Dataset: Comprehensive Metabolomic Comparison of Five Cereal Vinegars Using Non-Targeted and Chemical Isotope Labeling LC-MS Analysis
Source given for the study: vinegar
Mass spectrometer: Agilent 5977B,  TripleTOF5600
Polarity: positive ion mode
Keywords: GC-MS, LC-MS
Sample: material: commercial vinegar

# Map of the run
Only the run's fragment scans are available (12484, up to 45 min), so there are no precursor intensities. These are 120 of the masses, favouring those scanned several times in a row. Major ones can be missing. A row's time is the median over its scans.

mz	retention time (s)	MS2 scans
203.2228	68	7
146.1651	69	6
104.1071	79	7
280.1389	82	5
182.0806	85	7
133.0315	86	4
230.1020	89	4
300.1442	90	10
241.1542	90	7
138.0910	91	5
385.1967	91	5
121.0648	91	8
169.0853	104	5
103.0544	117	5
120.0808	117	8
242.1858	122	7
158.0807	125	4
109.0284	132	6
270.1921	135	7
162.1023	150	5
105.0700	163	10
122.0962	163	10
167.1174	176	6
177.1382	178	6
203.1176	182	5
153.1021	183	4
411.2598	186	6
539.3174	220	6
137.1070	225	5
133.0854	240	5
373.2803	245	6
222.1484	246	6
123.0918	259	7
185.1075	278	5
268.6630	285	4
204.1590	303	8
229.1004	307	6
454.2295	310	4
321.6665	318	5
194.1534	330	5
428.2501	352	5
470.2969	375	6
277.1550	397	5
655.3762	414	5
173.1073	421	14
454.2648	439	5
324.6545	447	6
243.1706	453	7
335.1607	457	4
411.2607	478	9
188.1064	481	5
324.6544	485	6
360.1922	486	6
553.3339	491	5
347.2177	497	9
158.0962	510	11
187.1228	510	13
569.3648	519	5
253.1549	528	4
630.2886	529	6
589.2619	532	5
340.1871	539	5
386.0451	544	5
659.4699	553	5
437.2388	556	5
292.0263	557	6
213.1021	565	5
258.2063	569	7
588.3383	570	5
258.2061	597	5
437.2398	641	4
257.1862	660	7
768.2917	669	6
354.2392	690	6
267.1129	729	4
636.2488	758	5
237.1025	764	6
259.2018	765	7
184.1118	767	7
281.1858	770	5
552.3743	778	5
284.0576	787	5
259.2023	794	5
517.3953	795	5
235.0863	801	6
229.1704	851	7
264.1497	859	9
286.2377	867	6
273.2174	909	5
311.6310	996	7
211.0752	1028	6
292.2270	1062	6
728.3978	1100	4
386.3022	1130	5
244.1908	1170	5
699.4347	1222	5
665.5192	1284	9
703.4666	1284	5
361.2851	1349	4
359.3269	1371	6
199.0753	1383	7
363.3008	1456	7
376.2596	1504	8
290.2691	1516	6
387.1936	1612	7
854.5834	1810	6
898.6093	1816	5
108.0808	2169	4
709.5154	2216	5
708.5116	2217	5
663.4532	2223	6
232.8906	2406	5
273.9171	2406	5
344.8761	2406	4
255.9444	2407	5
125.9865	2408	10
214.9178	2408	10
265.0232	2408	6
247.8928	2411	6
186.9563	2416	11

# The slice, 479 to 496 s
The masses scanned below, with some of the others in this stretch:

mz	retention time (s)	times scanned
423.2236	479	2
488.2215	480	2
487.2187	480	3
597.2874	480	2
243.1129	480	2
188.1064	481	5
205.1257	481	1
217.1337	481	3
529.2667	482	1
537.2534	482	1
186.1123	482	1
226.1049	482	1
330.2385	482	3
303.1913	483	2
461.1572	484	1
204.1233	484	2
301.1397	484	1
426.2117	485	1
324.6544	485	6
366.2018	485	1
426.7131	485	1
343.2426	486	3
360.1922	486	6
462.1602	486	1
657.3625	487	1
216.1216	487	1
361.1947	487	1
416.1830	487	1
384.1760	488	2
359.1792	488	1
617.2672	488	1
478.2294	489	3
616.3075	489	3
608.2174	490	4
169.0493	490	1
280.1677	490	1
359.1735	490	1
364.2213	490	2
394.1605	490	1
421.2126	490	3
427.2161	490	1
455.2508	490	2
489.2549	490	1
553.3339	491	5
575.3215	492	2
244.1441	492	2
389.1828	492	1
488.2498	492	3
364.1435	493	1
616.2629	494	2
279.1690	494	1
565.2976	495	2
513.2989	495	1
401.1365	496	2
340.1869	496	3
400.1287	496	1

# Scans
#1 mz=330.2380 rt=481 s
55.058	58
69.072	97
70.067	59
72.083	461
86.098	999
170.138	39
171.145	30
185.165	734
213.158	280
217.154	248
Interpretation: Composition C16H32N3O4+; not identified further. A better scan would help confirm this. Some main peaks are unassigned, so the spectrum may be mixed.

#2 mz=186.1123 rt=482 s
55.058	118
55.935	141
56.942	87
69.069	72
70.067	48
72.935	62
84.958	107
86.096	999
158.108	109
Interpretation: Ion C9H16NO3+, likely [M+H]+ of C9H15NO3; structure open.
Fragment ions:
  m/z 86.096 C5H12N+
  m/z 69.069 C5H9+

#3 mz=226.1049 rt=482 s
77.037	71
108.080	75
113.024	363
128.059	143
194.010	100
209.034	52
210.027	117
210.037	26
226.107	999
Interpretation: No annotation.

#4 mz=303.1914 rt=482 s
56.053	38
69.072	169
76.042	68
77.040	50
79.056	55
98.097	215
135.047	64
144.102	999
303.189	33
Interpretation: Fragments with one fitting formula: 98.097 C6H12N+. Tentative formulas, best first: C14H27N2O5+ 0.19.

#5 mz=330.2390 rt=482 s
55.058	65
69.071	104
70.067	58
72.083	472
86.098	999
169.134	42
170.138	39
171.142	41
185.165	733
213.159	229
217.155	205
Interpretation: Ion C16H32N3O4+, likely [M+H]+ of C16H31N3O4; structure open.
Chance of each structure for C16H31N3O4 [M+H]+:
  Leu-Val-Val, CC(C)CC(N)C(=O)NC(C(=O)NC(C(=O)O)C(C)C)C(C)C: 0.11
  Ile-Val-Val, CCC(C)C(N)C(=O)NC(C(=O)NC(C(=O)O)C(C)C)C(C)C: 0.05
  Val-Ile-Val, CCC(C)C(NC(=O)C(N)C(C)C)C(=O)NC(C(=O)O)C(C)C: 0.05
  Val-Leu-Val, CC(C)CC(NC(=O)C(N)C(C)C)C(=O)NC(C(=O)O)C(C)C: 0.03
  not listed: 0.76
Fragment ions:
  m/z 217.155 C10H21N2O3+
  m/z 213.159 C11H21N2O2+
  m/z 185.165 C10H21N2O+
  m/z 169.134 C9H17N2O+
  m/z 86.098 C5H12N+

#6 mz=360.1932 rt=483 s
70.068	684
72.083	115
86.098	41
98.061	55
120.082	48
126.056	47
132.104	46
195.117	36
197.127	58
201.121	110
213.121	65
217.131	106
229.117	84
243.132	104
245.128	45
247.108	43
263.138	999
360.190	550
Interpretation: [M+H]+ of C19H25N3O4; a weak lead is Pro-Pro-Phe, O=C(O)C(Cc1ccccc1)NC(=O)C1CCCN1C(=O)C1CCCN1 or something close to it. A better scan would help confirm this.
Fragment ions:
  m/z 360.190 C19H26N3O4+ precursor
  m/z 263.138 C14H19N2O3+ (C5H7NO lost)
  m/z 247.108 C13H15N2O3+
  m/z 245.128 C14H17N2O2+
  m/z 229.117 C10H17N2O4+
  m/z 197.127 C10H17N2O2+
  m/z 98.061 C5H8NO+

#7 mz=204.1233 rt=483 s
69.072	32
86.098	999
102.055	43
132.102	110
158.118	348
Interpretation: Composition C9H18NO4+; not identified further. Likely class: Carboxylic acids and derivatives.
Fragment ions:
  m/z 158.118 C8H16NO2+ (CH2O2 lost)
  m/z 132.102 C6H14NO2+ (C3H4O2 lost)
  m/z 102.055 C4H8NO2+
  m/z 86.098 C5H12N+

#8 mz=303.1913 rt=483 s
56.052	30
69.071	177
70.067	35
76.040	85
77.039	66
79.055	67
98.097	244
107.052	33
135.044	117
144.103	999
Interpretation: Ion C14H27N2O5+, likely [M+H]+ of C14H26N2O5; structure open.

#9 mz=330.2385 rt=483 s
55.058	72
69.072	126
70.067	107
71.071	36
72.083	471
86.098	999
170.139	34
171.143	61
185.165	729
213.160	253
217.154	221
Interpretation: Composition C16H32N3O4+; not identified further. A better scan would help confirm this. Some main peaks are unassigned, so the spectrum may be mixed.

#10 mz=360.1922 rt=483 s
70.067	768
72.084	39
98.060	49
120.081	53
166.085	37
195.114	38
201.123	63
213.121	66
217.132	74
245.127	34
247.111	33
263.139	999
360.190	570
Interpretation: [M+H]+ of C19H25N3O4; a weak lead is Pro-Pro-Phe, O=C(O)C(Cc1ccccc1)NC(=O)C1CCCN1C(=O)C1CCCN1 or something close to it.
Fragment ions:
  m/z 360.190 C19H26N3O4+ precursor
  m/z 263.139 C14H19N2O3+ (C5H7NO lost)
  m/z 217.132 C13H17N2O+
  m/z 201.123 C9H17N2O3+
  m/z 120.081 C8H10N+
  m/z 98.060 C5H8NO+

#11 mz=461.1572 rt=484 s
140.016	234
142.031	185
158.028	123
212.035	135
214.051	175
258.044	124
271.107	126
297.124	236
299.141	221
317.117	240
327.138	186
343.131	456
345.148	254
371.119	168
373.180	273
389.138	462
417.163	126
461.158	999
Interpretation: Tentative formulas, best first: C19H29N2O9S+ 0.31.

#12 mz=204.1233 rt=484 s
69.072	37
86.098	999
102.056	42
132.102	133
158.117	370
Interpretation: Tentative composition C9H18NO4+. This ion alone may not settle the call.

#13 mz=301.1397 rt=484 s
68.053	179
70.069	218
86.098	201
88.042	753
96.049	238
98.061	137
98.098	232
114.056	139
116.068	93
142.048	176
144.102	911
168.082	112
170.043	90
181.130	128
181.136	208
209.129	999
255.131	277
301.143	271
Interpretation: Composition C13H21N2O6+; not identified further. A better scan would help confirm this.

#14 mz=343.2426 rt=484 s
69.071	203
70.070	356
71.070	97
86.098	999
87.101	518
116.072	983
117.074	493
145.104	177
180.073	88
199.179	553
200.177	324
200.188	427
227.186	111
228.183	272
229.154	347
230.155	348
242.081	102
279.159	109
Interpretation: Composition C17H32N3O4+; not identified further. What was isolated is the M+1 isotope of that ion.

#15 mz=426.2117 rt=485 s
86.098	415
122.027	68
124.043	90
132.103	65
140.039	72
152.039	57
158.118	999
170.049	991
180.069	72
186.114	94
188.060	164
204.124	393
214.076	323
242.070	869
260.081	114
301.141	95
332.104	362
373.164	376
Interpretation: Fragments with one fitting formula: 132.103 C6H14NO2+, 86.098 C5H12N+. Possible markers: 86.098 (leucine or isoleucine immonium).

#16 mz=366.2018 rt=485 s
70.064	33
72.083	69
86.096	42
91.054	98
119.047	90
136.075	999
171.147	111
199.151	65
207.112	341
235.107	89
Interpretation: [M+H]+ of C18H27N3O5; a weak lead is Ala-Tyr-Leu, CC(C)CC(NC(=O)C(Cc1ccc(O)cc1)NC(=O)C(C)N)C(=O)O or something close to it.
Fragment ions:
  m/z 235.107 C12H15N2O3+
  m/z 207.112 C11H15N2O2+
  m/z 136.075 C8H10NO+
  m/z 91.054 C7H7+
  m/z 86.096 C5H12N+

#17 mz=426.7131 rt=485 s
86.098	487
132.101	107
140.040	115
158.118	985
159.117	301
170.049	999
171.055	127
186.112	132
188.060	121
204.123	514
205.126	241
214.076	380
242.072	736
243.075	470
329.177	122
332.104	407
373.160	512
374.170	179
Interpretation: Fragments with one fitting formula: 159.117 C12H15+.

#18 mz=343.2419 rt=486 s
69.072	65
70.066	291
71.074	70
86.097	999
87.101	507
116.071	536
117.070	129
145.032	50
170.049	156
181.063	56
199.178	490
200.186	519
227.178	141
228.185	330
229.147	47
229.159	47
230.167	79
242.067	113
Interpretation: [M+H]+ of C17H31N3O4; a weak lead is Ile-Ile-Pro, CCC(C)C(N)C(=O)NC(C(=O)N1CCCC1C(=O)O)C(C)CC or something close to it. What was isolated is the M+1 isotope of that ion.

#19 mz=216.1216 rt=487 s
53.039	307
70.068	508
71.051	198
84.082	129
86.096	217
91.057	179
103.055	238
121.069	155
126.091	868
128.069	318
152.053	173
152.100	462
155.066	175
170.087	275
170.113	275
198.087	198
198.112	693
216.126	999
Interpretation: Mass differences fit H2O to 198.112. Fragments with one fitting formula: 86.096 C5H12N+. Possible markers: 86.096 (leucine or isoleucine immonium).

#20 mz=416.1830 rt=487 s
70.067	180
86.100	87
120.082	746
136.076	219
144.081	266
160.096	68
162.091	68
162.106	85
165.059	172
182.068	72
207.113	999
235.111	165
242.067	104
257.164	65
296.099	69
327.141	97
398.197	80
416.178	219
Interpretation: Tentative composition C21H26N3O6+.
Chance of each structure for C21H25N3O6 [M+H]+:
  Ser-Phe-Tyr, NC(CO)C(=O)NC(Cc1ccccc1)C(=O)NC(Cc1ccc(O)cc1)C(=O)O: 0.22
  Phe-Ser-Tyr, NC(Cc1ccccc1)C(=O)NC(CO)C(=O)NC(Cc1ccc(O)cc1)C(=O)O: 0.07
  Tyr-Ala-Tyr, CC(NC(=O)C(N)Cc1ccc(O)cc1)C(=O)NC(Cc1ccc(O)cc1)C(=O)O: 0.04
  Phe-Tyr-Ser, NC(Cc1ccccc1)C(=O)NC(Cc1ccc(O)cc1)C(=O)NC(CO)C(=O)O: 0.03
  not listed: 0.64
Fragment ions:
  m/z 416.178 C21H26N3O6+ precursor
  m/z 257.164 C16H21N2O+
  m/z 242.067 C10H12NO6+
  m/z 235.111 C17H15O+
  m/z 207.113 C11H15N2O2+
  m/z 162.091 C10H12NO+
  m/z 160.096 C7H14NO3+
  m/z 144.081 C10H10N+
  m/z 136.076 C8H10NO+
  m/z 120.082 C8H10N+

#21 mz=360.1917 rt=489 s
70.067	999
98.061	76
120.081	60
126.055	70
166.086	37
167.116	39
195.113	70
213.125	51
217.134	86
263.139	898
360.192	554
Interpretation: Composition C19H26N3O4+; not identified further.

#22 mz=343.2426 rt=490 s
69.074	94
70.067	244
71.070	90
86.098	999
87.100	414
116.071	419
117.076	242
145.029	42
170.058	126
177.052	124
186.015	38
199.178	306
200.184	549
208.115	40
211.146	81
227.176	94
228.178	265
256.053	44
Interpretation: Composition C17H32N3O4+; not identified further. What was isolated is the M+1 isotope of that ion.

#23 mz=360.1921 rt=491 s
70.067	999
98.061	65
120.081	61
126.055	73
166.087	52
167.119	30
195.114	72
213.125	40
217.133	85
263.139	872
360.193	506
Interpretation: Composition C19H26N3O4+; not identified further.

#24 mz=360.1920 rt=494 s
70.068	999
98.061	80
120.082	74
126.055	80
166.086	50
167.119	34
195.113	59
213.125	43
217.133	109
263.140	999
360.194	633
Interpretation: [M+H]+ of C19H25N3O4; a weak lead is Pro-Pro-Phe, O=C(O)C(Cc1ccccc1)NC(=O)C1CCCN1C(=O)C1CCCN1 or something close to it.
Fragment ions:
  m/z 360.194 C19H26N3O4+ precursor
  m/z 263.140 C14H19N2O3+ (C5H7NO lost)
  m/z 217.133 C13H17N2O+
  m/z 195.113 C10H15N2O2+
  m/z 166.086 C9H12NO2+
  m/z 126.055 C6H8NO2+
  m/z 98.061 C5H8NO+

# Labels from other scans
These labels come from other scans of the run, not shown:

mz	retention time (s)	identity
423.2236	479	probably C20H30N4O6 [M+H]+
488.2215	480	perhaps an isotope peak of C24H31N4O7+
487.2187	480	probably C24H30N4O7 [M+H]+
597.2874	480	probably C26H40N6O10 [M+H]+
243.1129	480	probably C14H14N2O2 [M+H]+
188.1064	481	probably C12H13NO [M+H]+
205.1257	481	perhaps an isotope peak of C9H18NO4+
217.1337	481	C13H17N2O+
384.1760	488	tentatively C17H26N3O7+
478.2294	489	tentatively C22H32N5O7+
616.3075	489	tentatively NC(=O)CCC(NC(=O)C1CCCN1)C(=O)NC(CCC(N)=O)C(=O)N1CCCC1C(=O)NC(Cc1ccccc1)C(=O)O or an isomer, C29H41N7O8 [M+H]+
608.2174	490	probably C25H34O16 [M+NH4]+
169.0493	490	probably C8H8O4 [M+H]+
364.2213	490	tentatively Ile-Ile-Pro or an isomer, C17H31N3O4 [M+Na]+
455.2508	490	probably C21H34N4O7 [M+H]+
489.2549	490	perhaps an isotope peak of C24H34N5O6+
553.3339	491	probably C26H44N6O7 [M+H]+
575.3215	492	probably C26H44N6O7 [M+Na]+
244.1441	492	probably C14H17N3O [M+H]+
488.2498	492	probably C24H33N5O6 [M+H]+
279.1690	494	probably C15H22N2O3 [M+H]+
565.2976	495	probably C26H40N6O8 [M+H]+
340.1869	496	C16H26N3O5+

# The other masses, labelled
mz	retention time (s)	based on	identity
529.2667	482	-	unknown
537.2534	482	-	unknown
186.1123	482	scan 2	probably C9H15NO3 [M+H]+
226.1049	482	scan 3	unknown
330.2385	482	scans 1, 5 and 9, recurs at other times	probably C16H31N3O4 [M+H]+ (perhaps background, or a peak's tail)
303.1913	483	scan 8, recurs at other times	probably C14H26N2O5 [M+H]+ (perhaps background, or a peak's tail)
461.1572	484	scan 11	unknown
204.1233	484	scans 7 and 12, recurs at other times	C9H18NO4+ (perhaps background, or a peak's tail)
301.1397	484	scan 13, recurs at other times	probably C13H21N2O6+ (perhaps background, or a peak's tail)
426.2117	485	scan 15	unknown
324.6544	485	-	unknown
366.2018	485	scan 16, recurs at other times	tentatively Ala-Tyr-Leu or an isomer, C18H27N3O5 [M+H]+ (perhaps background, or a peak's tail)
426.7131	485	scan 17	unknown
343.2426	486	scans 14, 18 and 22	perhaps an isotope peak of C17H32N3O4+
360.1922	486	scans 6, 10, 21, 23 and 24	tentatively Pro-Pro-Phe or an isomer, C19H25N3O4 [M+H]+
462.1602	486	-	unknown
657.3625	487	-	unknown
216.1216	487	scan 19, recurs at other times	unknown (perhaps background, or a peak's tail)
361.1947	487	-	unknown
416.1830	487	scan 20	tentatively C21H26N3O6+
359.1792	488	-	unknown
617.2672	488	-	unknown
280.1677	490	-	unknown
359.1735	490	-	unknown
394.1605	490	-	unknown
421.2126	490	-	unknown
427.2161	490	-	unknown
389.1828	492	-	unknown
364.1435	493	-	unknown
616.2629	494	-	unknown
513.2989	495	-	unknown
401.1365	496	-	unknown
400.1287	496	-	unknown